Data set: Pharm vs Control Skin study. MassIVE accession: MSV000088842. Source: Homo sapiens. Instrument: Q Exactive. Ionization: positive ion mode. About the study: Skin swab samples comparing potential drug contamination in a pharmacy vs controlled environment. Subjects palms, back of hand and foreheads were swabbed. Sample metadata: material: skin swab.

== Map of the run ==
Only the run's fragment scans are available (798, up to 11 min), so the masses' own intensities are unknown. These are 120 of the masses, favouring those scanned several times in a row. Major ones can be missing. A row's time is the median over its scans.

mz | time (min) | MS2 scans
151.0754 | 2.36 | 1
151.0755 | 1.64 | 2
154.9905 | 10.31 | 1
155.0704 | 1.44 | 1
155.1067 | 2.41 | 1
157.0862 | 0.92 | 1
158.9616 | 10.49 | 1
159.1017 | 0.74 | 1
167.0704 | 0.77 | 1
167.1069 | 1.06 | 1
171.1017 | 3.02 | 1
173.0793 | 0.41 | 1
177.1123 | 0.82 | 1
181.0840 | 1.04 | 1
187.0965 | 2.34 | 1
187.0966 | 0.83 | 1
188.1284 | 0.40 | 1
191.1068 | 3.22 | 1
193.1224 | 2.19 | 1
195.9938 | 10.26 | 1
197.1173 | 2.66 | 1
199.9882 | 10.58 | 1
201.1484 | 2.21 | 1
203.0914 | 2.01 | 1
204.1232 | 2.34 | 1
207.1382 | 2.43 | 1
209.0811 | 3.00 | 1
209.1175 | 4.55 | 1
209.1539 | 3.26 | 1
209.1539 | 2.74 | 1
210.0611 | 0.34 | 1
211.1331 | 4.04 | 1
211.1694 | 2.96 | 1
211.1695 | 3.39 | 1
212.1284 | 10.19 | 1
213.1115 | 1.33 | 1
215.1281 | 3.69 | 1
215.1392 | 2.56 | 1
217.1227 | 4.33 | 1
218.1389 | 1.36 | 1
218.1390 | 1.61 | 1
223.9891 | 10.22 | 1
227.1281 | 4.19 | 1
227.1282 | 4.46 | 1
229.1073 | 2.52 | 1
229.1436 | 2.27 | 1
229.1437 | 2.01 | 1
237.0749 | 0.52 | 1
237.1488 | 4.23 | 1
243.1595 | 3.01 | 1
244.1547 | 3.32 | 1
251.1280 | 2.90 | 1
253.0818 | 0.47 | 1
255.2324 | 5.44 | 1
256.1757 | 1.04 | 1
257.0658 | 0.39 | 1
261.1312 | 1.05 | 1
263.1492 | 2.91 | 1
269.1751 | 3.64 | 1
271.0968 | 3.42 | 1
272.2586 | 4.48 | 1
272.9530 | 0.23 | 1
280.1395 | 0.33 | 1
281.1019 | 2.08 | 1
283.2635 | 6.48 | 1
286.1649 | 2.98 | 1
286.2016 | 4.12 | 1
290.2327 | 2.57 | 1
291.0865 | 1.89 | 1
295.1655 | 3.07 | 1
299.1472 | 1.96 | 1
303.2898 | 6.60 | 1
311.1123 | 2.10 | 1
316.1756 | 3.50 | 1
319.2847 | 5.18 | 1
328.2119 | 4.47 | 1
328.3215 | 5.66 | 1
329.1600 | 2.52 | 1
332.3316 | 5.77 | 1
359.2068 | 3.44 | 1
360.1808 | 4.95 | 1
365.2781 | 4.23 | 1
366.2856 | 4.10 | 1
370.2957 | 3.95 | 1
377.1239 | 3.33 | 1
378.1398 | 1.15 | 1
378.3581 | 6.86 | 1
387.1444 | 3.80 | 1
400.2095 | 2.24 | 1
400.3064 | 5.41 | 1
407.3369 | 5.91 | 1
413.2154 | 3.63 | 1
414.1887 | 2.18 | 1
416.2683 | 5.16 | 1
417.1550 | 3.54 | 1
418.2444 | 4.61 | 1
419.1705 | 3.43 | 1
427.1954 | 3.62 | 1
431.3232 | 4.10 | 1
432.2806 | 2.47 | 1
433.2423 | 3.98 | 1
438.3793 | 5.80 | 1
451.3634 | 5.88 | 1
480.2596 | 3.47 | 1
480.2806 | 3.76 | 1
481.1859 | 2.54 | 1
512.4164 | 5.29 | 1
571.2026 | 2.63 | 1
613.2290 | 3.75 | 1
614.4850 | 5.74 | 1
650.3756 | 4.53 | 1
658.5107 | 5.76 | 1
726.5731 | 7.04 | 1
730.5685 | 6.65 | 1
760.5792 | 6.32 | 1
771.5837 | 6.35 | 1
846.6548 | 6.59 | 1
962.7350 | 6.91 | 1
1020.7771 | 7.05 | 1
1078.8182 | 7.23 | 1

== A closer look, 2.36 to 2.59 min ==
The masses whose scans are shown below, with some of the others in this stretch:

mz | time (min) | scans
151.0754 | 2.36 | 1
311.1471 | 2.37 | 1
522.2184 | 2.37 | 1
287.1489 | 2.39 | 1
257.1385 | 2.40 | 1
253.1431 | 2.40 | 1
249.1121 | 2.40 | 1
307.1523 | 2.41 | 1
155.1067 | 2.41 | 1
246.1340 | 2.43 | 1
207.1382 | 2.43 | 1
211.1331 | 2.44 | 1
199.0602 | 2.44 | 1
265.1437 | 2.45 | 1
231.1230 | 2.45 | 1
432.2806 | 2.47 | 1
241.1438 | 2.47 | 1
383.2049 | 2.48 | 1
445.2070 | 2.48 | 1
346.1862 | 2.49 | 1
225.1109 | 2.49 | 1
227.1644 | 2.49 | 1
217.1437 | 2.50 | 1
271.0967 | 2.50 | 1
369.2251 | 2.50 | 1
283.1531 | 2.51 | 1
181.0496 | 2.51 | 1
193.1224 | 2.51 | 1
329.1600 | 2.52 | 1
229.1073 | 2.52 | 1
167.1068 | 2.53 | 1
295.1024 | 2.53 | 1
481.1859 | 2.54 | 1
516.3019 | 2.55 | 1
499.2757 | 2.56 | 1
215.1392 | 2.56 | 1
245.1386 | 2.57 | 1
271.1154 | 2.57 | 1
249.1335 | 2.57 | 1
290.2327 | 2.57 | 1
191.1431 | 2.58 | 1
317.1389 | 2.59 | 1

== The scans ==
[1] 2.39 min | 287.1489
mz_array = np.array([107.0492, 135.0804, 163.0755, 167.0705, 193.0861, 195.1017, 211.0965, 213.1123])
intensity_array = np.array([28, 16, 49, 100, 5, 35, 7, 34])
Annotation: [M+H]+ of C14H22O6; best candidate, uncertain: COc1cc(CCCO)cc(OC)c1OC(CO)CO. Class: Benzene and substituted derivatives.
Possible structures for C14H22O6 [M+H]+ (probability): COc1cc(CCCO)cc(OC)c1OC(CO)CO (68%); other (32%)
Assigned peaks: m/z 107.0492 C7H7O+; m/z 135.0804 C9H11O+; m/z 167.0705 C9H11O3+; m/z 193.0861 C11H13O3+; m/z 195.1017 C11H15O3+ (C3H8O3 lost); m/z 211.0965 C11H15O4+ (C3H8O2 lost); m/z 213.1123 C11H17O4+ (C3H6O2 lost)

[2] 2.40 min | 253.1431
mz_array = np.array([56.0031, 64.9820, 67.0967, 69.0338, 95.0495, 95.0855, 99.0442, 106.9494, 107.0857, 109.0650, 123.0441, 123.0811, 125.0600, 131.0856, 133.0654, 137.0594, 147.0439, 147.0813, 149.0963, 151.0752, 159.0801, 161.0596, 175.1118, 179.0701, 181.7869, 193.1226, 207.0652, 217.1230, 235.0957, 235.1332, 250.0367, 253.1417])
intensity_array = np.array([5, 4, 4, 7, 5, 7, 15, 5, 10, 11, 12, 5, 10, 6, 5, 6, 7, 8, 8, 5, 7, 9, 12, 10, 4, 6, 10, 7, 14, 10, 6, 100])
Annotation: Losses from the precursor: H2O to 235.1332, 2 H2O to 217.1230, C2H4O2 to 193.1226, C6H10O4 to 107.0857. Low-mass fragments fit 149.0963 C10H13O+, 131.0856 C10H11+, 125.0600 C7H9O2+, 123.0811 C8H11O+, 123.0441 C7H7O2+, 109.0650 C7H9O+, 107.0857 C8H11+, 99.0442 C5H7O2+, 95.0855 C7H11+, 95.0495 C6H7O+, 69.0338 C4H5O+. Formula: undetermined. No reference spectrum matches.

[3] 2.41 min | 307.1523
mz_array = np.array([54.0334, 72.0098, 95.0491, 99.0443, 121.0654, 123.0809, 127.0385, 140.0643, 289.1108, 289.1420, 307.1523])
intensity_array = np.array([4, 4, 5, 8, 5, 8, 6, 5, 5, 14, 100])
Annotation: Tentative composition C15H24NaO5+.
Assigned peaks: m/z 95.0491 C6H7O+; m/z 99.0443 C5H7O2+; m/z 121.0654 C8H9O+; m/z 123.0809 C8H11O+; m/z 127.0385 C6H7O3+; m/z 289.1420 C15H22NaO4+ (H2O lost); m/z 307.1523 C15H24NaO5+ precursor

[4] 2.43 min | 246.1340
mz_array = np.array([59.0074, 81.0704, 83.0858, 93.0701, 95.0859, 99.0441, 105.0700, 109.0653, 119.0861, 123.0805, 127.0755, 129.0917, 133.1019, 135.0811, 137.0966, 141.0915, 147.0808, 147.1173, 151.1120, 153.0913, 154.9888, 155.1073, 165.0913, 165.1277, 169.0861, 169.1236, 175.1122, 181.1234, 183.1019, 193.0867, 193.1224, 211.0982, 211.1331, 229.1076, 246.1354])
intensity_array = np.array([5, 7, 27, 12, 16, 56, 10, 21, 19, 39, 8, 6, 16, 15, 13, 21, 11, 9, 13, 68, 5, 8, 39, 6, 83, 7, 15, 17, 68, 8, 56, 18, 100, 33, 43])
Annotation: Ion C11H20NO5+, likely [M+NH4]+ of C11H16O5; structure open.
Assigned peaks: m/z 81.0704 C6H9+; m/z 83.0858 C6H11+; m/z 93.0701 C7H9+; m/z 95.0859 C7H11+; m/z 99.0441 C5H7O2+; m/z 105.0700 C8H9+; m/z 109.0653 C7H9O+; m/z 119.0861 C9H11+; m/z 123.0805 C8H11O+; m/z 127.0755 C7H11O2+; m/z 129.0917 C7H13O2+; m/z 133.1019 C10H13+; m/z 135.0811 C9H11O+; m/z 137.0966 C9H13O+; m/z 141.0915 C8H13O2+; m/z 147.0808 C10H11O+; m/z 151.1120 C10H15O+ (CH5NO4 lost); m/z 153.0913 C9H13O2+ (C2H7NO3 lost); m/z 155.1073 C9H15O2+ (C2H5NO3 lost); m/z 165.0913 C10H13O2+; m/z 169.0861 C9H13O3+ (C2H7NO2 lost); m/z 183.1019 C10H15O3+ (CH5NO2 lost); m/z 193.0867 C11H13O3+ (2 H2O + NH3 lost); m/z 229.1076 C11H17O5+ (NH3 lost); m/z 246.1354 C11H20NO5+ precursor

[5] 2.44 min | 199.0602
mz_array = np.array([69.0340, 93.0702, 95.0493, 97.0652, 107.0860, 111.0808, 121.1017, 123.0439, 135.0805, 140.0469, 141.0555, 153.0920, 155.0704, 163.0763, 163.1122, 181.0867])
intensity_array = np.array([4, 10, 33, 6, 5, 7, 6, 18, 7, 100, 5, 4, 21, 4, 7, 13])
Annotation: [M+H]+ of C9H10O5. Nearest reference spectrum Syringic acid, COc1cc(C(=O)O)cc(OC)c1O; the fit is partial, so an isomer is as likely.
Assigned peaks: m/z 95.0493 C6H7O+; m/z 123.0439 C7H7O2+ (C2H4O3 lost); m/z 140.0469 C7H8O3+•; m/z 155.0704 C8H11O3+ (CO2 lost)

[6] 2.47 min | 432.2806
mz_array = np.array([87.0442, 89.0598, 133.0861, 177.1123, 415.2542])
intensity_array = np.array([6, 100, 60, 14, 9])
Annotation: Likely Nonaethylene glycol, OCCOCCOCCOCCOCCOCCOCCOCCOCCO (C18H38O10, [M+NH4]+). Class: Organooxygen compounds.
Possible structures for C18H38O10 [M+NH4]+ (probability): Nonaethylene glycol, OCCOCCOCCOCCOCCOCCOCCOCCOCCO (88%); other (12%)
Assigned peaks: m/z 87.0442 C4H7O2+; m/z 89.0598 C4H9O2+ from *CCOCCO; m/z 133.0861 C6H13O3+ from *CCOCCOCCO; m/z 177.1123 C8H17O4+ from *CCOCCOCCOCCO; m/z 415.2542 C18H39O10+ (NH3 lost)

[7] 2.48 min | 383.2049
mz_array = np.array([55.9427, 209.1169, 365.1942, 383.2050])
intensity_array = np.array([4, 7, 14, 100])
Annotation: Tentative composition C18H32NaO7+.
Assigned peaks: m/z 209.1169 C12H17O3+; m/z 365.1942 C18H30NaO6+ (H2O lost); m/z 383.2050 C18H32NaO7+ precursor

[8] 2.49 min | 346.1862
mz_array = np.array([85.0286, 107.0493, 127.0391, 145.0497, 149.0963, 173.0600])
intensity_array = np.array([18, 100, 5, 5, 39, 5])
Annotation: Likely Rhododendrin, CC(CCc1ccc(O)cc1)OC1OC(CO)C(O)C(O)C1O or a close isomer (C16H24O7, [M+NH4]+).
Assigned peaks: m/z 85.0286 C4H5O2+; m/z 107.0493 C7H7O+; m/z 127.0391 C6H7O3+; m/z 145.0497 C6H9O4+; m/z 149.0963 C10H13O+; m/z 173.0600 C11H9O2+

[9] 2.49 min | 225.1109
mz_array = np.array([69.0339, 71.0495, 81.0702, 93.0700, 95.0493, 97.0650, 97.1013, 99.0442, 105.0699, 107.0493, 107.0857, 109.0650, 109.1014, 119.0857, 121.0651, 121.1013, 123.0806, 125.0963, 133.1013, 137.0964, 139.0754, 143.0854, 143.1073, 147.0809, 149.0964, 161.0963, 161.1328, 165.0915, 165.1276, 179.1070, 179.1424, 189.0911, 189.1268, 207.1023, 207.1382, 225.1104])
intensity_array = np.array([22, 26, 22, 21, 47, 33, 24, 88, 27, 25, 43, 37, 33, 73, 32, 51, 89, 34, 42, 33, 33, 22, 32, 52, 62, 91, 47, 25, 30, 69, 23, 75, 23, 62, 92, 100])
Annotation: Tentative composition C10H18NaO4+. This spectrum alone may not be enough to confirm it.
Assigned peaks: m/z 69.0339 C4H5O+; m/z 71.0495 C4H7O+; m/z 81.0702 C6H9+; m/z 93.0700 C7H9+; m/z 95.0493 C6H7O+; m/z 97.0650 C6H9O+; m/z 97.1013 C7H13+; m/z 99.0442 C5H7O2+; m/z 105.0699 C8H9+; m/z 107.0493 C7H7O+; m/z 107.0857 C8H11+; m/z 109.0650 C7H9O+; m/z 109.1014 C8H13+; m/z 119.0857 C9H11+; m/z 121.0651 C8H9O+; m/z 121.1013 C9H13+; m/z 123.0806 C8H11O+; m/z 125.0963 C8H13O+; m/z 133.1013 C10H13+; m/z 137.0964 C9H13O+; m/z 139.0754 C8H11O2+; m/z 143.1073 C8H15O2+ (C2H3NaO2 lost); m/z 147.0809 C10H11O+; m/z 149.0964 C10H13O+; m/z 165.0915 C10H13O2+; m/z 225.1104 C10H18NaO4+ precursor

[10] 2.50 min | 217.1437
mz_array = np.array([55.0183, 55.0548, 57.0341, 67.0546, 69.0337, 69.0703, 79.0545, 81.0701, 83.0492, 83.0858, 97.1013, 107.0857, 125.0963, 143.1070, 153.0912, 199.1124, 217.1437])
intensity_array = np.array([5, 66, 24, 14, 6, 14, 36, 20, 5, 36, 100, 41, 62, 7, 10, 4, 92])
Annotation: A weak lead: MG 8:0;O, C11H22O5, [M+H-H2O]+.
Assigned peaks: m/z 55.0183 C3H3O+; m/z 55.0548 C4H7+; m/z 57.0341 C3H5O+; m/z 67.0546 C5H7+; m/z 69.0337 C4H5O+; m/z 69.0703 C5H9+; m/z 79.0545 C6H7+; m/z 81.0701 C6H9+; m/z 83.0492 C5H7O+; m/z 83.0858 C6H11+; m/z 97.1013 C7H13+; m/z 107.0857 C8H11+; m/z 125.0963 C8H13O+ (C3H8O3 lost); m/z 143.1070 C8H15O2+ (C3H6O2 lost); m/z 153.0912 C9H13O2+; m/z 217.1437 C11H21O4+ precursor

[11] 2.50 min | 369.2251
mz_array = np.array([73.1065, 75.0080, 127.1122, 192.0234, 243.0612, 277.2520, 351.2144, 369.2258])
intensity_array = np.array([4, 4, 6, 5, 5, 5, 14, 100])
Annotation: Tentative composition C18H34NaO6+.
Assigned peaks: m/z 75.0080 C2H3O3+; m/z 127.1122 C8H15O+; m/z 351.2144 C18H32NaO5+ (H2O lost); m/z 369.2258 C18H34NaO6+ precursor

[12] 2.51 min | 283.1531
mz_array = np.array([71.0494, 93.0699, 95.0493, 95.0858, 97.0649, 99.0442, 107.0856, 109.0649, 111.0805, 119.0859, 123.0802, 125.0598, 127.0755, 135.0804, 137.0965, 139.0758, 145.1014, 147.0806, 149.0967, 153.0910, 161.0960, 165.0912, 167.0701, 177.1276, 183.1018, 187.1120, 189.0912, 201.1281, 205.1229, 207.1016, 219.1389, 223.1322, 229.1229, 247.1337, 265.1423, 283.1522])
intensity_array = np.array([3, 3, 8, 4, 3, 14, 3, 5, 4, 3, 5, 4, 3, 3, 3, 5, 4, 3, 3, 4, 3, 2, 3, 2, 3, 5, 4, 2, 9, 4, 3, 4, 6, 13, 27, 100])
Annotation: Losses from the precursor: H2O to 265.1423, C2H4O2 to 223.1322. Low-mass fragments fit 165.0912 C10H13O2+, 149.0967 C10H13O+, 145.1014 C11H13+, 139.0758 C8H11O2+, 137.0965 C9H13O+, 135.0804 C9H11O+, 127.0755 C7H11O2+, 125.0598 C7H9O2+, 123.0802 C8H11O+, 119.0859 C9H11+, 111.0805 C7H11O+, 109.0649 C7H9O+, 107.0856 C8H11+, 99.0442 C5H7O2+, 97.0649 C6H9O+, 95.0858 C7H11+, 95.0493 C6H7O+, 93.0699 C7H9+, 71.0494 C4H7O+. Formula: undetermined. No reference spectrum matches.

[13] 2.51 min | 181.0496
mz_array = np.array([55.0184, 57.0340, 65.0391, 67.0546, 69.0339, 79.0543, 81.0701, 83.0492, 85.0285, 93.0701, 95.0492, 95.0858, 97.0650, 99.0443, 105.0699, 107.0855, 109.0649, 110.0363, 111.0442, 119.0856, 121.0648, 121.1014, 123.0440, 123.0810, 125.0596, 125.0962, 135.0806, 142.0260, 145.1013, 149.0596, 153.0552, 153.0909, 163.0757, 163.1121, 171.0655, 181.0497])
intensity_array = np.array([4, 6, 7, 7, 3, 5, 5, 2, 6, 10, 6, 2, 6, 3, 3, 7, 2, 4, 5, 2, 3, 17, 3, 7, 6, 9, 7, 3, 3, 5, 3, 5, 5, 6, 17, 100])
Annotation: Appears at about the same time as scan 5, and the two masses fit one molecule, C9H10O5, as [M+H]+ there and [M+H-H2O]+ here. The ion is then C9H9O4+.
Assigned peaks: m/z 55.0184 C3H3O+; m/z 57.0340 C3H5O+; m/z 65.0391 C5H5+; m/z 67.0546 C5H7+; m/z 69.0339 C4H5O+; m/z 79.0543 C6H7+; m/z 81.0701 C6H9+ (C3O4 lost); m/z 83.0492 C5H7O+ (C4H2O3 lost); m/z 85.0285 C4H5O2+ (C5H4O2 lost); m/z 93.0701 C7H9+ (C2O4 lost); m/z 95.0492 C6H7O+ (C3H2O3 lost); m/z 97.0650 C6H9O+ (C3O3 lost); m/z 99.0443 C5H7O2+ (C4H2O2 lost); m/z 109.0649 C7H9O+ (C2O3 lost); m/z 110.0363 C6H6O2+•; m/z 111.0442 C6H7O2+ (C3H2O2 lost); m/z 123.0440 C7H7O2+ (C2H2O2 lost); m/z 125.0596 C7H9O2+ (C2O2 lost); m/z 142.0260 C6H6O4+•; m/z 153.0552 C8H9O3+ (CO lost); m/z 181.0497 C9H9O4+ precursor

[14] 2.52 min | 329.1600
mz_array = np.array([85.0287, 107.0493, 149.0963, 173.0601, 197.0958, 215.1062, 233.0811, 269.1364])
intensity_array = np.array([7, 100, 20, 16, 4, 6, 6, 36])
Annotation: Comes out with scan 8, and the two masses fit one molecule, C16H24O7, as [M+NH4]+ there and [M+H]+ here. [M+H]+ of C16H24O7; a weak lead is Rhododendrin, CC(CCc1ccc(O)cc1)OC1OC(CO)C(O)C(O)C1O or something close to it.
Possible structures for C16H24O7 [M+H]+ (probability): Rhododendrin, CC(CCc1ccc(O)cc1)OC1OC(CO)C(O)C(O)C1O (38%); CC(O)CCc1ccc(OC2OC(CO)C(O)C(O)C2O)cc1 (6%); other (56%)
Assigned peaks: m/z 85.0287 C4H5O2+; m/z 107.0493 C7H7O+; m/z 149.0963 C10H13O+; m/z 173.0601 C11H9O2+; m/z 197.0958 C14H13O+; m/z 215.1062 C14H15O2+; m/z 233.0811 C13H13O4+

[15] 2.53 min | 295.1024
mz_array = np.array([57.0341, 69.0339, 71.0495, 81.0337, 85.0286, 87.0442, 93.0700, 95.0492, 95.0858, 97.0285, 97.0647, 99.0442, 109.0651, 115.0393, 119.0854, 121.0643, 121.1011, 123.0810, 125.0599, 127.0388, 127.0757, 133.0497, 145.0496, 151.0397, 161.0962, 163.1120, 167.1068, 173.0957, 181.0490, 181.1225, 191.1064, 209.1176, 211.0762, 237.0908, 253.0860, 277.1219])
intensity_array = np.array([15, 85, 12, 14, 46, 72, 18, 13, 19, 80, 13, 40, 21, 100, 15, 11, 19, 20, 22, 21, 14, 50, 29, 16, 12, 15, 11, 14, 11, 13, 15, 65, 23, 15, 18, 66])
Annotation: Ion C11H19O9+, likely [M+H]+ of C11H18O9; structure open.
Assigned peaks: m/z 57.0341 C3H5O+; m/z 69.0339 C4H5O+; m/z 71.0495 C4H7O+; m/z 81.0337 C5H5O+; m/z 85.0286 C4H5O2+; m/z 87.0442 C4H7O2+; m/z 93.0700 C7H9+; m/z 95.0492 C6H7O+; m/z 95.0858 C7H11+; m/z 97.0285 C5H5O2+; m/z 97.0647 C6H9O+; m/z 99.0442 C5H7O2+; m/z 109.0651 C7H9O+; m/z 115.0393 C5H7O3+; m/z 119.0854 C9H11+; m/z 121.0643 C8H9O+; m/z 121.1011 C9H13+; m/z 123.0810 C8H11O+; m/z 125.0599 C7H9O2+; m/z 127.0388 C6H7O3+; m/z 127.0757 C7H11O2+; m/z 133.0497 C5H9O4+; m/z 145.0496 C6H9O4+; m/z 151.0397 C8H7O3+; m/z 181.0490 C9H9O4+

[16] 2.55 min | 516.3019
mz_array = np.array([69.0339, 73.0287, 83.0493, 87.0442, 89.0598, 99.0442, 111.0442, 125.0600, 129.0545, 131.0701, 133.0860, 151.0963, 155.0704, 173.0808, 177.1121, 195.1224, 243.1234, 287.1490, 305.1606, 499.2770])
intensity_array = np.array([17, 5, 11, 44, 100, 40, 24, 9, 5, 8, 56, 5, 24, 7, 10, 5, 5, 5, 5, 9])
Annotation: Tentative composition C22H46NO12+.
Possible structures for C22H42O12 [M+NH4]+ (probability): OCCOCCOCCOCCOC1COC2C(OCCOCCOCCOCCO)COC12 (28%); O=C(CCCCC(=O)OCCOCCOCCOCCO)OCCOCCOCCOCCO (6%); OCCOCCOCCOCCOCCOC1COC2C(OCCOCCOCCO)COC12 (in silico) (3%); other (63%)
Assigned peaks: m/z 69.0339 C4H5O+; m/z 73.0287 C3H5O2+; m/z 83.0493 C5H7O+; m/z 87.0442 C4H7O2+; m/z 89.0598 C4H9O2+; m/z 99.0442 C5H7O2+; m/z 111.0442 C6H7O2+; m/z 125.0600 C7H9O2+; m/z 129.0545 C6H9O3+; m/z 131.0701 C6H11O3+; m/z 133.0860 C6H13O3+; m/z 151.0963 C6H15O4+; m/z 155.0704 C8H11O3+; m/z 173.0808 C8H13O4+; m/z 177.1121 C8H17O4+; m/z 195.1224 C8H19O5+; m/z 243.1234 C12H19O5+; m/z 499.2770 C22H43O12+ (NH3 lost)

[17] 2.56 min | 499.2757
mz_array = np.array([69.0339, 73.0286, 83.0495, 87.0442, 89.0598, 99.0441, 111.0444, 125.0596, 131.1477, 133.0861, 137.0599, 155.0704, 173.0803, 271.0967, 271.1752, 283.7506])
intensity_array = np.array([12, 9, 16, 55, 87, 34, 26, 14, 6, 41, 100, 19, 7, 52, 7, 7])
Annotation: Ion C22H43O12+, likely [M+H]+ of C22H42O12; structure open.
Possible structures for C22H42O12 [M+H]+ (probability): OCCOCCOCCOCCOC1COC2C(OCCOCCOCCOCCO)COC12 (41%); O=C(CCCCC(=O)OCCOCCOCCOCCO)OCCOCCOCCOCCO (9%); other (50%)
Assigned peaks: m/z 69.0339 C4H5O+; m/z 73.0286 C3H5O2+; m/z 83.0495 C5H7O+; m/z 87.0442 C4H7O2+; m/z 89.0598 C4H9O2+; m/z 99.0441 C5H7O2+; m/z 111.0444 C6H7O2+; m/z 125.0596 C7H9O2+; m/z 133.0861 C6H13O3+; m/z 137.0599 C8H9O2+; m/z 155.0704 C8H11O3+; m/z 173.0803 C8H13O4+; m/z 271.0967 C16H15O4+

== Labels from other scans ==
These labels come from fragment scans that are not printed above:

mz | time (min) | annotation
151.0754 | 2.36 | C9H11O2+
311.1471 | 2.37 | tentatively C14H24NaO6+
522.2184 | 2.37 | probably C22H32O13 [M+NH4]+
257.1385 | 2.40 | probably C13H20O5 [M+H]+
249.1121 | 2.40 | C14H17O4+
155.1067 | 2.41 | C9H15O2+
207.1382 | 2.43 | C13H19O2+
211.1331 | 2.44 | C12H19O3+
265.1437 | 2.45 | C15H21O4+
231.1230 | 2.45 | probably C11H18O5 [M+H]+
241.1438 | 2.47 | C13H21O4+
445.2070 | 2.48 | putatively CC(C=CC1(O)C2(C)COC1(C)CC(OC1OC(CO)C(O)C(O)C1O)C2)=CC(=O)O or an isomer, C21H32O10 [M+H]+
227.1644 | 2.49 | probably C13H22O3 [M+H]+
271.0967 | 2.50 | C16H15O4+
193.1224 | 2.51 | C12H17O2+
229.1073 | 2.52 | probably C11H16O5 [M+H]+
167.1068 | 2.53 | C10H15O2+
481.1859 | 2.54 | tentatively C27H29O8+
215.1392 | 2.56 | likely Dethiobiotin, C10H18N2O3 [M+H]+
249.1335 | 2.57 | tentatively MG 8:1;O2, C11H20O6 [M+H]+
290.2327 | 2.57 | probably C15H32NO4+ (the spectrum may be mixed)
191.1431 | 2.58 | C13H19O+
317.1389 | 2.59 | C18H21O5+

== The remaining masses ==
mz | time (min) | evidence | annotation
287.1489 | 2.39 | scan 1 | tentatively COc1cc(CCCO)cc(OC)c1OC(CO)CO, C14H22O6 [M+H]+
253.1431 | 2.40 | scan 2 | unlabelled
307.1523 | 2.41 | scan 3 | tentatively C15H24NaO5+
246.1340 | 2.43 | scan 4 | probably C11H16O5 [M+NH4]+
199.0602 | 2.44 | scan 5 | tentatively Syringic acid or an isomer, C9H10O5 [M+H]+
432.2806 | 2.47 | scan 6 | likely Nonaethylene glycol, C18H38O10 [M+NH4]+, usually a lab contaminant
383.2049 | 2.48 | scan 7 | tentatively C18H32NaO7+
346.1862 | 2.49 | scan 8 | likely Rhododendrin or an isomer, C16H24O7 [M+NH4]+
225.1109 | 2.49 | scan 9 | tentatively C10H18NaO4+
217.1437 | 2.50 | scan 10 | tentatively MG 8:0;O, C11H22O5 [M+H-H2O]+
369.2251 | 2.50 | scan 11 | tentatively C18H34NaO6+
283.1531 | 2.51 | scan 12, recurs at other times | unlabelled (perhaps background, or a peak's tail)
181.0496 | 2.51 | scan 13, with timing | probably [M+H-H2O]+ of the molecule that gives 199.0602 (tentatively Syringic acid or an isomer)
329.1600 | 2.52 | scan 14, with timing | probably [M+H]+ of the molecule that gives 346.1862 (likely Rhododendrin or an isomer)
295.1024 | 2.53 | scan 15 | probably C11H18O9 [M+H]+
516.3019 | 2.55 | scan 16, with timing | probably [M+NH4]+ of the molecule that gives 499.2757 (C22H42O12)
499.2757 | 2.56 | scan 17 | probably C22H42O12 [M+H]+
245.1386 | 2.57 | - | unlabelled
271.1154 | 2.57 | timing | probably [M+Na]+ of the molecule that gives 249.1335 (tentatively MG 8:1;O2)

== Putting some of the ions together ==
- At 2.44 min, 2 masses probably come from one molecule, tentatively Syringic acid or an isomer (C9H10O5): 199.0602 [M+H]+ and 181.0496 [M+H-H2O]+.
- At 2.49 min, 2 masses probably come from one molecule, likely Rhododendrin or an isomer (C16H24O7): 346.1862 [M+NH4]+ and 329.1600 [M+H]+.
- At 2.56 min, 2 masses probably come from one molecule, C22H42O12: 499.2757 [M+H]+ and 516.3019 [M+NH4]+.
- At 2.57 min, 2 masses probably come from one molecule, tentatively MG 8:1;O2 (C11H20O6): 249.1335 [M+H]+ and 271.1154 [M+Na]+.